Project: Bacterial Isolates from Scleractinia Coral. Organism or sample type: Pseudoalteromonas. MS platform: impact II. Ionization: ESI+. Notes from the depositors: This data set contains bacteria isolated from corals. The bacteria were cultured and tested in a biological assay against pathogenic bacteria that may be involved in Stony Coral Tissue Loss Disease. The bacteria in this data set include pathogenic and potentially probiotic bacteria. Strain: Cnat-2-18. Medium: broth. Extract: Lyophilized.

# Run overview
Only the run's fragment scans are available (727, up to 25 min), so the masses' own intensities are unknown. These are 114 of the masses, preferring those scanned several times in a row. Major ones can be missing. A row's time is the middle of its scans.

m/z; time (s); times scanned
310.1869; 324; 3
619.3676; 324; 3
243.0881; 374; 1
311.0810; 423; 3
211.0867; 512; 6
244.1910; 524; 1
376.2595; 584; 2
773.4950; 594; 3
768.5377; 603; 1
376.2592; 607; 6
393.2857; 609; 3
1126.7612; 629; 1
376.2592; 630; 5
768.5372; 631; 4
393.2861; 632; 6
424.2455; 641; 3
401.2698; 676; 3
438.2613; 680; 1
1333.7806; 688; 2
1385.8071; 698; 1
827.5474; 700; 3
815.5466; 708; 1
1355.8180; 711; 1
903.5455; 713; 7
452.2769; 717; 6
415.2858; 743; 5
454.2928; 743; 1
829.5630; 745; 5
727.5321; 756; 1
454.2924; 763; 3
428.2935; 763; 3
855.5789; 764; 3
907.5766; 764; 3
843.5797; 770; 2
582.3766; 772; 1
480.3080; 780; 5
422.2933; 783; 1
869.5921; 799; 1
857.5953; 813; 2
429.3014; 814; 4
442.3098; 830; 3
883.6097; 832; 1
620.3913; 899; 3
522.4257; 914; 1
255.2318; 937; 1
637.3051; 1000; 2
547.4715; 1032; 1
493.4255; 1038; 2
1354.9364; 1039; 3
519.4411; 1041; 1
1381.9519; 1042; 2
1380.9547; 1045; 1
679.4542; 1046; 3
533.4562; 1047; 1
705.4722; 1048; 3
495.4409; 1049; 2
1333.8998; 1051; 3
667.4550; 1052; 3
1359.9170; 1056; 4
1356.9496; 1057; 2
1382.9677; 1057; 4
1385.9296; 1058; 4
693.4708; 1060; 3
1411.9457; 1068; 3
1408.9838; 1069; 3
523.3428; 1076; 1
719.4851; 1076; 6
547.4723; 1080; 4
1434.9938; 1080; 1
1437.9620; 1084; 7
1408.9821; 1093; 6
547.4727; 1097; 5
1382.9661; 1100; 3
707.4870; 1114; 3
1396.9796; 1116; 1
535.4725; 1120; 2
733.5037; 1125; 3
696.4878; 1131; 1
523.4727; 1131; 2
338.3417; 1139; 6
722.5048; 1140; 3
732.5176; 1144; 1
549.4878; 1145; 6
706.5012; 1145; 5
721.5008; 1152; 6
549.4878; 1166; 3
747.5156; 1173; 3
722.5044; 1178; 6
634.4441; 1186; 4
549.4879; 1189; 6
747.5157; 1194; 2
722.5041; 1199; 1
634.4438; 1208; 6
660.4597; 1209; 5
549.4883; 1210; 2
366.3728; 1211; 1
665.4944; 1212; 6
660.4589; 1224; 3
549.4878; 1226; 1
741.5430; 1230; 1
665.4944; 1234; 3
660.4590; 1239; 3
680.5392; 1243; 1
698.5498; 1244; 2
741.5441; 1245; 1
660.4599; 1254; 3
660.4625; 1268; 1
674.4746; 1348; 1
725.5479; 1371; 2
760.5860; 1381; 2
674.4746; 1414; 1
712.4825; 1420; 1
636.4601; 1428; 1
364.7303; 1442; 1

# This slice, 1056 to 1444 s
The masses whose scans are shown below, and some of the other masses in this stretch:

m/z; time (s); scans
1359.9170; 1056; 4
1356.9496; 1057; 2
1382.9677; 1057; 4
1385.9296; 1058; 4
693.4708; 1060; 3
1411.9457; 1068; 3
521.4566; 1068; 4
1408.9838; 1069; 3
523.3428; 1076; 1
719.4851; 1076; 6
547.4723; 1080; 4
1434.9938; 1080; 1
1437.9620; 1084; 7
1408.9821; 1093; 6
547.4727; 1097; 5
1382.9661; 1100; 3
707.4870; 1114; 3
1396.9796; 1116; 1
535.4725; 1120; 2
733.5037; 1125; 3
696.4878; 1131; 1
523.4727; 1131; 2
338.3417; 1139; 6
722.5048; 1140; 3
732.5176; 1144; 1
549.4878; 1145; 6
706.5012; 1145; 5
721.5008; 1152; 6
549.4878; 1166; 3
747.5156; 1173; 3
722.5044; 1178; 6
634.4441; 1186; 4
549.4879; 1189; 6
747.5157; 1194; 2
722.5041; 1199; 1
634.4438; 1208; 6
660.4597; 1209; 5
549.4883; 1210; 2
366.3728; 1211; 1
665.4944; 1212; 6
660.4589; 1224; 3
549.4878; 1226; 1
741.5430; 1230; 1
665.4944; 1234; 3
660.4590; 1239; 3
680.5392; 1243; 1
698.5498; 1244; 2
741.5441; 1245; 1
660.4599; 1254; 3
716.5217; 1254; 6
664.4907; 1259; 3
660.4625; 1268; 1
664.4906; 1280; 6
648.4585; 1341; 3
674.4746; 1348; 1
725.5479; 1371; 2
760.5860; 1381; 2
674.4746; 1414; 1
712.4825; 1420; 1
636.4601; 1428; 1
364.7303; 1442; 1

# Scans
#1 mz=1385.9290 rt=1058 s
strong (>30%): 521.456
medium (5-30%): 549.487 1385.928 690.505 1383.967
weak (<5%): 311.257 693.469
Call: The ion is C72H139O20P2+. This ion alone may not settle the call. Much of the strong signal is not assigned to this ion.

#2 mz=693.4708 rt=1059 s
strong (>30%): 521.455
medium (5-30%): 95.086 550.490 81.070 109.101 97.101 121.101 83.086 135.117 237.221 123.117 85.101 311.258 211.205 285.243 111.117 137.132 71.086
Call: C36H70O10P+; most likely C36H69O10P as [M+H]+. No structure assigned. (p = 0.99). Class: Glycerophospholipids.
Peak formulas, by exact mass: 521.455 = C33H61O4+ (C3H9O6P lost) | 311.258 = C19H35O3+ | 285.243 = C17H33O3+ | 237.221 = C16H29O+ | 211.205 = C14H27O+ | 137.132 = C10H17+ | 123.117 = C9H15+ | 111.117 = C8H15+ | 109.101 = C8H13+ | 97.101 = C7H13+ | 95.086 = C7H11+ | 85.101 = C6H13+ | 83.086 = C6H11+ | 81.070 = C6H9+ | 71.086 = C5H11+

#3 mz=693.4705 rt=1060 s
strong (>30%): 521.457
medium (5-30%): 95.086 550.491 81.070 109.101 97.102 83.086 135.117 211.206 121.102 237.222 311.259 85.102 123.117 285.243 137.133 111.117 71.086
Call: C36H70O10P+; most likely C36H69O10P as [M+H]+. No structure assigned. (p = 0.99). Class: Glycerophospholipids.
Peak formulas, by exact mass: 521.457 = C33H61O4+ (C3H9O6P lost) | 311.259 = C19H35O3+ | 285.243 = C17H33O3+ | 237.222 = C16H29O+ | 211.206 = C14H27O+ | 137.133 = C10H17+ | 123.117 = C9H15+ | 111.117 = C8H15+ | 109.101 = C8H13+ | 97.102 = C7H13+ | 95.086 = C7H11+ | 85.102 = C6H13+ | 83.086 = C6H11+ | 81.070 = C6H9+ | 71.086 = C5H11+

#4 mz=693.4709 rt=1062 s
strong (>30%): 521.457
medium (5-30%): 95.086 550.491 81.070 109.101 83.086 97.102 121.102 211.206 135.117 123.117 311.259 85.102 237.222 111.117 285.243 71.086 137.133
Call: C36H70O10P+; most likely C36H69O10P as [M+H]+. No structure assigned. (p = 0.99). Class: Glycerophospholipids.
Peak formulas, by exact mass: 521.457 = C33H61O4+ (C3H9O6P lost) | 311.259 = C19H35O3+ | 285.243 = C17H33O3+ | 237.222 = C16H29O+ | 211.206 = C14H27O+ | 137.133 = C10H17+ | 123.117 = C9H15+ | 111.117 = C8H15+ | 109.101 = C8H13+ | 97.102 = C7H13+ | 95.086 = C7H11+ | 85.102 = C6H13+ | 83.086 = C6H11+ | 81.070 = C6H9+ | 71.086 = C5H11+

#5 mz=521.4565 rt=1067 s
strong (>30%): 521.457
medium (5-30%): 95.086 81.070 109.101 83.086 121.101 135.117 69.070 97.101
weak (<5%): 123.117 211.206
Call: The ion is C33H61O4+. (p = 1.00). Class: Glycerolipids.
Peak formulas, by exact mass: 521.457 = precursor | 211.206 = C14H27O+ | 123.117 = C9H15+ | 109.101 = C8H13+ | 97.101 = C7H13+ | 95.086 = C7H11+ | 83.086 = C6H11+ | 81.070 = C6H9+ | 69.070 = C5H9+

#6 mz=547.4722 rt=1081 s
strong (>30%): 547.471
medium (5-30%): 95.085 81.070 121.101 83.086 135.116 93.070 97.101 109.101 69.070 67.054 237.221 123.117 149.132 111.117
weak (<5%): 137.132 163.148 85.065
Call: The ion is C35H63O4+. (p = 0.99). Class: Glycerolipids.
Peak formulas, by exact mass: 547.471 = precursor | 237.221 = C16H29O+ | 163.148 = C12H19+ | 149.132 = C11H17+ | 137.132 = C10H17+ | 123.117 = C9H15+ | 111.117 = C8H15+ | 109.101 = C8H13+ | 97.101 = C7H13+ | 95.085 = C7H11+ | 93.070 = C7H9+ | 85.065 = C5H9O+ | 83.086 = C6H11+ | 81.070 = C6H9+ | 69.070 = C5H9+ | 67.054 = C5H7+

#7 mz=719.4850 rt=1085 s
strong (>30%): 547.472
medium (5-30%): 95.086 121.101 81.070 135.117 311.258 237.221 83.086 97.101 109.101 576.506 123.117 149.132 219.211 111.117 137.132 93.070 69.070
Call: Best ion formula, uncertain: C38H72O10P+.
Peak formulas, by exact mass: 547.472 = C35H63O4+ (C3H9O6P lost) | 311.258 = C19H35O3+ | 237.221 = C16H29O+ | 219.211 = C16H27+ | 149.132 = C11H17+ | 137.132 = C10H17+ | 123.117 = C9H15+ | 111.117 = C8H15+ | 109.101 = C8H13+ | 97.101 = C7H13+ | 95.086 = C7H11+ | 93.070 = C7H9+ | 83.086 = C6H11+ | 81.070 = C6H9+ | 69.070 = C5H9+

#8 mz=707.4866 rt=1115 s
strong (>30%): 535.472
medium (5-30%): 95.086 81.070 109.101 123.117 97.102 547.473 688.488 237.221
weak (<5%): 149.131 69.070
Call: C37H72O10P+; most likely C37H71O10P as [M+H]+. No structure assigned. (p = 0.97). Class: Glycerophospholipids.
Peak formulas, by exact mass: 547.473 = C35H63O4+ | 535.472 = C34H63O4+ (C3H9O6P lost) | 237.221 = C16H29O+ | 123.117 = C9H15+ | 109.101 = C8H13+ | 97.102 = C7H13+ | 95.086 = C7H11+ | 81.070 = C6H9+ | 69.070 = C5H9+

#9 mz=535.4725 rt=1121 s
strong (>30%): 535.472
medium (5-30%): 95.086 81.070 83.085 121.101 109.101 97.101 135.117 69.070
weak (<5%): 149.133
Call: Best ion formula, uncertain: C34H63O4+.
Peak formulas, by exact mass: 535.472 = precursor | 149.133 = C11H17+ | 109.101 = C8H13+ | 97.101 = C7H13+ | 95.086 = C7H11+ | 83.085 = C6H11+ | 81.070 = C6H9+ | 69.070 = C5H9+

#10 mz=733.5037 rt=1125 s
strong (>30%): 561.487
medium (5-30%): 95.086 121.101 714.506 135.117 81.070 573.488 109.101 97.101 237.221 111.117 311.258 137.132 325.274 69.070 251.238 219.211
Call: Best ion formula, uncertain: C39H74O10P+.
Peak formulas, by exact mass: 573.488 = C37H65O4+ | 561.487 = C36H65O4+ (C3H9O6P lost) | 325.274 = C20H37O3+ | 311.258 = C19H35O3+ | 237.221 = C16H29O+ | 219.211 = C16H27+ | 137.132 = C10H17+ | 111.117 = C8H15+ | 109.101 = C8H13+ | 97.101 = C7H13+ | 95.086 = C7H11+ | 81.070 = C6H9+ | 69.070 = C5H9+

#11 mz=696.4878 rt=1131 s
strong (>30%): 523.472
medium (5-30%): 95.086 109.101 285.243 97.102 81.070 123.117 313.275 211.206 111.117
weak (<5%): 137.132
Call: Tentative formulas, best first: C35H70NO12+ 0.66. Top candidate: [M+NH4]+ of C35H66O12. Assuming C35H70NO12+: fragment formulas: 523.472 C33H63O4+, 285.243 C17H33O3+, 211.206 C14H27O+, 137.132 C10H17+, 123.117 C9H15+, 111.117 C8H15+, 109.101 C8H13+, 97.102 C7H13+, 95.086 C7H11+, 81.070 C6H9+.

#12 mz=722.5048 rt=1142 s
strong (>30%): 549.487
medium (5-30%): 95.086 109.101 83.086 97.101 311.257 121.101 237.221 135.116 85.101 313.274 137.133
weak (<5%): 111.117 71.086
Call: Best ion formula, uncertain: C38H74O10P+.

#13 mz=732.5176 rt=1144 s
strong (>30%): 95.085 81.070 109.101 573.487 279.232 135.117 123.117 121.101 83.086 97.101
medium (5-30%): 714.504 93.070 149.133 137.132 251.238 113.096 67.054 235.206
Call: C39H75NO9P+; most likely C39H74NO9P as [M+H]+. No structure assigned. (p = 0.80). Class: Glycerophospholipids.
Peak formulas, by exact mass: 573.487 = C37H65O4+ | 279.232 = C18H31O2+ | 251.238 = C17H31O+ | 235.206 = C16H27O+ | 149.133 = C11H17+ | 137.132 = C10H17+ | 123.117 = C9H15+ | 113.096 = C7H13O+ | 109.101 = C8H13+ | 97.101 = C7H13+ | 95.085 = C7H11+ | 93.070 = C7H9+ | 83.086 = C6H11+ | 81.070 = C6H9+ | 67.054 = C5H7+

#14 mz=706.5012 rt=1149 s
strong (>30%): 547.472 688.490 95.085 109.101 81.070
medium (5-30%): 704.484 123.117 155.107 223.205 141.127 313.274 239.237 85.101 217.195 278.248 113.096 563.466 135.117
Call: Best ion formula, uncertain: C39H73NNaO6S+. This ion alone may not settle the call. (p = 0.60).
Peak formulas, by exact mass: 547.472 = C35H63O4+ (C4H10NNaO2S lost) | 313.274 = C19H37O3+ | 278.248 = C18H32NO+ | 239.237 = C16H31O+ | 223.205 = C15H27O+ | 217.195 = C16H25+ | 155.107 = C9H15O2+ | 141.127 = C9H17O+ | 123.117 = C9H15+ | 113.096 = C7H13O+ | 109.101 = C8H13+ | 95.085 = C7H11+ | 85.101 = C6H13+ | 81.070 = C6H9+

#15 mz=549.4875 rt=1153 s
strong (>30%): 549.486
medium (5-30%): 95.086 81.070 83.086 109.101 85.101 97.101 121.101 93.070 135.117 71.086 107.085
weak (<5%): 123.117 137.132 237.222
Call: The ion is C35H65O4+. (p = 1.00). Class: Glycerolipids.
Peak formulas, by exact mass: 549.486 = precursor | 237.222 = C16H29O+ | 137.132 = C10H17+ | 123.117 = C9H15+ | 109.101 = C8H13+ | 107.085 = C8H11+ | 97.101 = C7H13+ | 95.086 = C7H11+ | 93.070 = C7H9+ | 85.101 = C6H13+ | 83.086 = C6H11+ | 81.070 = C6H9+ | 71.086 = C5H11+

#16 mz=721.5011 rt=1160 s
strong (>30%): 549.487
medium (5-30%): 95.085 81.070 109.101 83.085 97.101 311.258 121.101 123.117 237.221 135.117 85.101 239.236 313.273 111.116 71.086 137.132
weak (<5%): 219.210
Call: C38H74O10P+; most likely C38H73O10P as [M+H]+. No structure assigned. (p = 0.95). Class: Glycerophospholipids.
Peak formulas, by exact mass: 549.487 = C35H65O4+ (C3H9O6P lost) | 313.273 = C19H37O3+ | 311.258 = C19H35O3+ | 239.236 = C16H31O+ | 237.221 = C16H29O+ | 219.210 = C16H27+ | 137.132 = C10H17+ | 123.117 = C9H15+ | 111.116 = C8H15+ | 109.101 = C8H13+ | 97.101 = C7H13+ | 95.085 = C7H11+ | 85.101 = C6H13+ | 83.085 = C6H11+ | 81.070 = C6H9+ | 71.086 = C5H11+

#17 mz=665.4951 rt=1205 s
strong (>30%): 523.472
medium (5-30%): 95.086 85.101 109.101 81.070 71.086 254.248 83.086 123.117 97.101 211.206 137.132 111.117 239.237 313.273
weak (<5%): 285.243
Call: Best ion formula, uncertain: C35H71NO8P+. The selected precursor is its M+1 isotope peak. (p = 0.72)

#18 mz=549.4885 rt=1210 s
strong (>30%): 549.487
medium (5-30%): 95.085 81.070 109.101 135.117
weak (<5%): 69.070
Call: Best ion formula, uncertain: C35H65O4+. (p = 0.53).
Peak formulas, by exact mass: 549.487 = precursor | 109.101 = C8H13+ | 95.085 = C7H11+ | 81.070 = C6H9+ | 69.070 = C5H9+

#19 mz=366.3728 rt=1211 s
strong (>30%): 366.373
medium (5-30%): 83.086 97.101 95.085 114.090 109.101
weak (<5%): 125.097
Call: C24H48NO+; most likely C24H47NO as [M+H]+. No structure assigned. (p = 0.83).
Peak formulas, by exact mass: 366.373 = precursor | 125.097 = C8H13O+ | 114.090 = C6H12NO+ | 109.101 = C8H13+ | 97.101 = C7H13+ | 95.085 = C7H11+ | 83.086 = C6H11+

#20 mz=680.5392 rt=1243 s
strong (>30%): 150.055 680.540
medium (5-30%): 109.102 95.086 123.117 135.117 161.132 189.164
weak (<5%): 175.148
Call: Best ion formula, uncertain: C47H70NO2+. (p = 0.50).
Peak formulas, by exact mass: 680.540 = precursor | 189.164 = C14H21+ | 175.148 = C13H19+ | 161.132 = C12H17+ | 150.055 = C8H8NO2+ | 123.117 = C9H15+ | 109.102 = C8H13+ | 95.086 = C7H11+

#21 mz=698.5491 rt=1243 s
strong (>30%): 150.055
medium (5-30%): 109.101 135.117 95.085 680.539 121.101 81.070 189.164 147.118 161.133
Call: C47H72NO3+; most likely C47H71NO3 as [M+H]+. No structure assigned. (p = 0.81). Class: Prenol lipids.
Peak formulas, by exact mass: 680.539 = C47H70NO2+ (H2O lost) | 189.164 = C14H21+ | 161.133 = C12H17+ | 150.055 = C8H8NO2+ | 109.101 = C8H13+ | 95.085 = C7H11+ | 81.070 = C6H9+

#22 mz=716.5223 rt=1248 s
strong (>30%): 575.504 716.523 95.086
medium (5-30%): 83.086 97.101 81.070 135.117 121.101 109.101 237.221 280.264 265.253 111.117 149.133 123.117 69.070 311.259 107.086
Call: PE 34:2, C39H74NO8P, [M+H]+; phosphatidylethanolamine by its class-specific fragments.
Peak formulas, by exact mass: 716.523 = precursor | 575.504 = C37H67O4+ (C2H8NO4P lost) | 311.259 = C19H35O3+ | 280.264 = C18H34NO+ | 265.253 = C18H33O+ | 237.221 = C16H29O+ | 149.133 = C11H17+ | 123.117 = C9H15+ | 111.117 = C8H15+ | 109.101 = C8H13+ | 107.086 = C8H11+ | 97.101 = C7H13+ | 95.086 = C7H11+ | 83.086 = C6H11+ | 81.070 = C6H9+ | 69.070 = C5H9+

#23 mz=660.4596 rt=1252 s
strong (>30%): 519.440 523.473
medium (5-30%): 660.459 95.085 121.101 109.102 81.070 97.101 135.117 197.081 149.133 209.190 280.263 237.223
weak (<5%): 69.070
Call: Lipid: PE 30:2 (C35H66NO8P, [M+H]+).
Peak formulas, by exact mass: 660.459 = precursor | 523.473 = C33H63O4+ (C2H4NO4P lost) | 519.440 = C33H59O4+ (C2H8NO4P lost) | 280.263 = C18H34NO+ | 209.190 = C14H25O+ | 197.081 = C10H13O4+ | 149.133 = C11H17+ | 109.102 = C8H13+ | 97.101 = C7H13+ | 95.085 = C7H11+ | 81.070 = C6H9+ | 69.070 = C5H9+

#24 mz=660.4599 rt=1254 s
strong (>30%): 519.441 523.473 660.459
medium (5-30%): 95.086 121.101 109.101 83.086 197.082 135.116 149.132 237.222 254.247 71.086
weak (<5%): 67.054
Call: PE 30:2, C35H66NO8P, [M+H]+; phosphatidylethanolamine by its class-specific fragments.
Peak formulas, by exact mass: 660.459 = precursor | 523.473 = C33H63O4+ (C2H4NO4P lost) | 519.441 = C33H59O4+ (C2H8NO4P lost) | 254.247 = C16H32NO+ | 237.222 = C16H29O+ | 197.082 = C10H13O4+ | 149.132 = C11H17+ | 109.101 = C8H13+ | 95.086 = C7H11+ | 83.086 = C6H11+ | 71.086 = C5H11+ | 67.054 = C5H7+

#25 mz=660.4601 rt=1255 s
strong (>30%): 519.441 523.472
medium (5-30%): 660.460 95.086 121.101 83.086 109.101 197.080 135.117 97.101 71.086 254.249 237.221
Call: Level 3: PE 30:2 | C35H66NO8P | [M+H]+. Sum composition; the individual chains are not resolved.
Peak formulas, by exact mass: 660.460 = precursor | 523.472 = C33H63O4+ (C2H4NO4P lost) | 519.441 = C33H59O4+ (C2H8NO4P lost) | 237.221 = C16H29O+ | 197.080 = C10H13O4+ | 109.101 = C8H13+ | 97.101 = C7H13+ | 95.086 = C7H11+ | 83.086 = C6H11+ | 71.086 = C5H11+

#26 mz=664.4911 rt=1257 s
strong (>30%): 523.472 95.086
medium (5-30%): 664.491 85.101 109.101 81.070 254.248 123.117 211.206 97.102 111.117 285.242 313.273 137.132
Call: Lipid: PE 30:0 (C35H70NO8P, [M+H]+).
Peak formulas, by exact mass: 664.491 = precursor | 523.472 = C33H63O4+ (C2H8NO4P lost) | 313.273 = C19H37O3+ | 285.242 = C17H33O3+ | 254.248 = C16H32NO+ | 211.206 = C14H27O+ | 137.132 = C10H17+ | 123.117 = C9H15+ | 111.117 = C8H15+ | 109.101 = C8H13+ | 97.102 = C7H13+ | 95.086 = C7H11+ | 85.101 = C6H13+ | 81.070 = C6H9+

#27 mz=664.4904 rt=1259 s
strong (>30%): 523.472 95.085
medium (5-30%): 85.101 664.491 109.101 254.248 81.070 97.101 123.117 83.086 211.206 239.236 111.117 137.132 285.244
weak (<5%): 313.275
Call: phosphatidylethanolamine; PE 30:0; C35H70NO8P; [M+H]+.
Peak formulas, by exact mass: 664.491 = precursor | 523.472 = C33H63O4+ (C2H8NO4P lost) | 313.275 = C19H37O3+ | 254.248 = C16H32NO+ | 239.236 = C16H31O+ | 211.206 = C14H27O+ | 137.132 = C10H17+ | 123.117 = C9H15+ | 111.117 = C8H15+ | 109.101 = C8H13+ | 97.101 = C7H13+ | 95.085 = C7H11+ | 85.101 = C6H13+ | 83.086 = C6H11+ | 81.070 = C6H9+

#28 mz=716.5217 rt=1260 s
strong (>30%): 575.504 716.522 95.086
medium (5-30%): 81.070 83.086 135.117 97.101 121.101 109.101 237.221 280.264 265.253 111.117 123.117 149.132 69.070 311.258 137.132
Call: phosphatidylethanolamine; PE 34:2; C39H74NO8P; [M+H]+. Sum composition; the individual chains are not resolved.
Peak formulas, by exact mass: 716.522 = precursor | 575.504 = C37H67O4+ (C2H8NO4P lost) | 311.258 = C19H35O3+ | 280.264 = C18H34NO+ | 265.253 = C18H33O+ | 237.221 = C16H29O+ | 149.132 = C11H17+ | 137.132 = C10H17+ | 123.117 = C9H15+ | 111.117 = C8H15+ | 109.101 = C8H13+ | 97.101 = C7H13+ | 95.086 = C7H11+ | 83.086 = C6H11+ | 81.070 = C6H9+ | 69.070 = C5H9+

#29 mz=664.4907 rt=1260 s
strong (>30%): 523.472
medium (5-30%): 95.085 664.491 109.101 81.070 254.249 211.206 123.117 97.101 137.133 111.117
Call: PE 30:0, C35H70NO8P, [M+H]+; phosphatidylethanolamine by its class-specific fragments. Only the total of carbons and double bonds is known.
Peak formulas, by exact mass: 664.491 = precursor | 523.472 = C33H63O4+ (C2H8NO4P lost) | 211.206 = C14H27O+ | 137.133 = C10H17+ | 123.117 = C9H15+ | 111.117 = C8H15+ | 109.101 = C8H13+ | 97.101 = C7H13+ | 95.085 = C7H11+ | 81.070 = C6H9+

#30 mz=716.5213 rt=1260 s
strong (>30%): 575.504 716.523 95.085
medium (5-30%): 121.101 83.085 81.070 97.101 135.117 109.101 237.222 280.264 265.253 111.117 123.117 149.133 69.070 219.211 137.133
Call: Lipid: PE 34:2 (C39H74NO8P, [M+H]+).
Peak formulas, by exact mass: 716.523 = precursor | 575.504 = C37H67O4+ (C2H8NO4P lost) | 280.264 = C18H34NO+ | 265.253 = C18H33O+ | 237.222 = C16H29O+ | 219.211 = C16H27+ | 149.133 = C11H17+ | 137.133 = C10H17+ | 123.117 = C9H15+ | 111.117 = C8H15+ | 109.101 = C8H13+ | 97.101 = C7H13+ | 95.085 = C7H11+ | 83.085 = C6H11+ | 81.070 = C6H9+ | 69.070 = C5H9+

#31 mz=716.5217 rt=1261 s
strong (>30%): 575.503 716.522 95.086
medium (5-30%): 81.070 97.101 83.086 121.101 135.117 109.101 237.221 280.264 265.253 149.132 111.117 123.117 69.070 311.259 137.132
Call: Lipid: PE 34:2 (C39H74NO8P, [M+H]+). Sum composition; the individual chains are not resolved.
Peak formulas, by exact mass: 716.522 = precursor | 575.503 = C37H67O4+ (C2H8NO4P lost) | 311.259 = C19H35O3+ | 280.264 = C18H34NO+ | 265.253 = C18H33O+ | 237.221 = C16H29O+ | 149.132 = C11H17+ | 137.132 = C10H17+ | 123.117 = C9H15+ | 111.117 = C8H15+ | 109.101 = C8H13+ | 97.101 = C7H13+ | 95.086 = C7H11+ | 83.086 = C6H11+ | 81.070 = C6H9+ | 69.070 = C5H9+

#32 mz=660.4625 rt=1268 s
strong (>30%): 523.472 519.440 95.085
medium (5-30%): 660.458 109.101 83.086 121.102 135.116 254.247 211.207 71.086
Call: C35H67NO8P+; most likely C35H66NO8P as [M+H]+. No structure assigned. (p = 0.99). Class: Glycerophospholipids.
Peak formulas, by exact mass: 660.458 = precursor | 523.472 = C33H63O4+ (C2H4NO4P lost) | 519.440 = C33H59O4+ (C2H8NO4P lost) | 254.247 = C16H32NO+ | 109.101 = C8H13+ | 95.085 = C7H11+ | 83.086 = C6H11+ | 71.086 = C5H11+

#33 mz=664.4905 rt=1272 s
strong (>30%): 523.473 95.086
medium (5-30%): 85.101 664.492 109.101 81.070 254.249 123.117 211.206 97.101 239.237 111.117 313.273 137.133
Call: Fragments are those of a phosphatidylethanolamine. Mass fits PE 30:0, C35H70NO8P, as [M+H]+.
Peak formulas, by exact mass: 664.492 = precursor | 523.473 = C33H63O4+ (C2H8NO4P lost) | 313.273 = C19H37O3+ | 254.249 = C16H32NO+ | 239.237 = C16H31O+ | 211.206 = C14H27O+ | 137.133 = C10H17+ | 123.117 = C9H15+ | 111.117 = C8H15+ | 109.101 = C8H13+ | 97.101 = C7H13+ | 95.086 = C7H11+ | 85.101 = C6H13+ | 81.070 = C6H9+

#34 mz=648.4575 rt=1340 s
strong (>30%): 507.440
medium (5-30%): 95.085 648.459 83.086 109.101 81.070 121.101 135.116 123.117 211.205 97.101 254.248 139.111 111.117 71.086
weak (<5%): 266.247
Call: phosphatidylethanolamine; PE 29:1; C34H66NO8P; [M+H]+. Sum composition; the individual chains are not resolved.
Peak formulas, by exact mass: 648.459 = precursor | 507.440 = C32H59O4+ (C2H8NO4P lost) | 266.247 = C17H32NO+ | 254.248 = C16H32NO+ | 211.205 = C14H27O+ | 139.111 = C9H15O+ | 123.117 = C9H15+ | 111.117 = C8H15+ | 109.101 = C8H13+ | 97.101 = C7H13+ | 95.085 = C7H11+ | 83.086 = C6H11+ | 81.070 = C6H9+ | 71.086 = C5H11+

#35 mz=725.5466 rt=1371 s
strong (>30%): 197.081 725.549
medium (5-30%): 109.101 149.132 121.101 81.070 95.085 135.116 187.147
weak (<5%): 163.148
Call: Tentative formulas, best first: C42H78O7P+ 0.82; C44H73N2O6+ 0.13. Top candidate: [M+H]+ of C42H77O7P. Assuming C42H78O7P+: assigned ions: 197.081 C10H13O4+, 187.147 C14H19+, 163.148 C12H19+, 149.132 C11H17+, 109.101 C8H13+, 95.085 C7H11+, 81.070 C6H9+.

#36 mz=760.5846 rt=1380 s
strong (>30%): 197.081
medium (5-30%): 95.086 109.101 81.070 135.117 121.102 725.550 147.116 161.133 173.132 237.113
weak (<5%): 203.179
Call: Best ion formula, uncertain: C49H78NO5+. A better scan would help confirm this. (p = 0.82).
Peak formulas, by exact mass: 725.550 = C49H73O4+ (H2O + NH3 lost) | 237.113 = C13H17O4+ | 203.179 = C15H23+ | 197.081 = C10H13O4+ | 173.132 = C13H17+ | 161.133 = C12H17+ | 147.116 = C11H15+ | 109.101 = C8H13+ | 95.086 = C7H11+ | 81.070 = C6H9+

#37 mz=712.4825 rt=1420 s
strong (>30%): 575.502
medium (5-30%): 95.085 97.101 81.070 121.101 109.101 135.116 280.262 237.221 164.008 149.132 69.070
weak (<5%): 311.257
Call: Small ions: 149.132 C11H17+, 109.101 C8H13+, 97.101 C7H13+, 95.085 C7H11+, 81.070 C6H9+, 69.070 C5H9+.

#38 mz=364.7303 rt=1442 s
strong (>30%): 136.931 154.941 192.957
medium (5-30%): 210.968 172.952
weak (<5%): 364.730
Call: Likely inorganic or metal-containing ion. (p = 0.80)

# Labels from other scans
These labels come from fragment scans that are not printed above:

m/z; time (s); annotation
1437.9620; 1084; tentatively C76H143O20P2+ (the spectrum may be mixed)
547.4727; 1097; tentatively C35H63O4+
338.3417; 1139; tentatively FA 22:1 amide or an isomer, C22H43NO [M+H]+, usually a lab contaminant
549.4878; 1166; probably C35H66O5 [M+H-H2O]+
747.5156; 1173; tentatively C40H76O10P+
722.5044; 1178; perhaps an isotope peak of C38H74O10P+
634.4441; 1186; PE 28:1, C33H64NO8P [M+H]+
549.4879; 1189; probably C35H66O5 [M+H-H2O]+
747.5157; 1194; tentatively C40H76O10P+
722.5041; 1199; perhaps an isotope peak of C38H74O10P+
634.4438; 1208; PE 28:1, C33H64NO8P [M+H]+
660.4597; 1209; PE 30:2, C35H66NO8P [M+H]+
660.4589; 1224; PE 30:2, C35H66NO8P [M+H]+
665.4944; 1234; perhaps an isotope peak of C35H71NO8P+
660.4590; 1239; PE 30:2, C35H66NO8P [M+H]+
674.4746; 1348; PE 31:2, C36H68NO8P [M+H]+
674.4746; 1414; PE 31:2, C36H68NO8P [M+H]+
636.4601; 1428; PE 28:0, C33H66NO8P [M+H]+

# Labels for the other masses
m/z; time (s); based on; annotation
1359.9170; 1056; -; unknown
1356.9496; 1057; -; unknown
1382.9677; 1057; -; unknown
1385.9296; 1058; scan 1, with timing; probably [2M+H]+ of the molecule that gives 693.4708 (C36H69O10P)
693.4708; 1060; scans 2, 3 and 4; probably C36H69O10P [M+H]+
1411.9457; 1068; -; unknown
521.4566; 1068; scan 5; C33H61O4+
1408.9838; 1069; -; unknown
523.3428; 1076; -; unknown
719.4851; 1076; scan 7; tentatively C38H72O10P+
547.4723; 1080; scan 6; C35H63O4+
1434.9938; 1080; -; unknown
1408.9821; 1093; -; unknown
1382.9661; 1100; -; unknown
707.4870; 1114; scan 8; probably C37H71O10P [M+H]+
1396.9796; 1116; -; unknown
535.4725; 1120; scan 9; tentatively C34H63O4+
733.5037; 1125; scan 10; tentatively C39H74O10P+
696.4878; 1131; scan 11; unknown
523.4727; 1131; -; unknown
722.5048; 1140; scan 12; perhaps an isotope peak of C38H74O10P+
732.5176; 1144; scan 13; probably C39H74NO9P [M+H]+
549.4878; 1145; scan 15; C35H65O4+
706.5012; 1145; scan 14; tentatively C39H73NNaO6S+
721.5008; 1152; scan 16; probably C38H73O10P [M+H]+
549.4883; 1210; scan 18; tentatively C35H65O4+
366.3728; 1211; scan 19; probably C24H47NO [M+H]+
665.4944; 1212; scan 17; perhaps an isotope peak of C35H71NO8P+
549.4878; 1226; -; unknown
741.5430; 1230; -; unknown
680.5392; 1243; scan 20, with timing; probably [M+H-H2O]+ of the molecule that gives 698.5498 (C47H71NO3)
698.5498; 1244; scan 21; probably C47H71NO3 [M+H]+
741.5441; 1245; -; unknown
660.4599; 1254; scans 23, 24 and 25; PE 30:2, C35H66NO8P [M+H]+
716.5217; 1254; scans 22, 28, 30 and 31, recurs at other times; PE 34:2, C39H74NO8P [M+H]+ (perhaps background, or a peak's tail)
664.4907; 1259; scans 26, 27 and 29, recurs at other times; PE 30:0, C35H70NO8P [M+H]+ (perhaps background, or a peak's tail)
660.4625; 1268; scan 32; probably C35H66NO8P [M+H]+
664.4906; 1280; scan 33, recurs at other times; PE 30:0, C35H70NO8P [M+H]+ (perhaps background, or a peak's tail)
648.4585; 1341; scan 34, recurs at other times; PE 29:1, C34H66NO8P [M+H]+ (perhaps background, or a peak's tail)
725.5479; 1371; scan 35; unknown
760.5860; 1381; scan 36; tentatively C49H78NO5+
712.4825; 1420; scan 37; unknown
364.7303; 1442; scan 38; probably an inorganic or metal-containing ion

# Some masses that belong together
- At 1060 s, 2 masses probably come from one molecule, C36H69O10P: 693.4708 [M+H]+ and 1385.9296 [2M+H]+.
- At 1244 s, 2 masses probably come from one molecule, C47H71NO3: 698.5498 [M+H]+ and 680.5392 [M+H-H2O]+.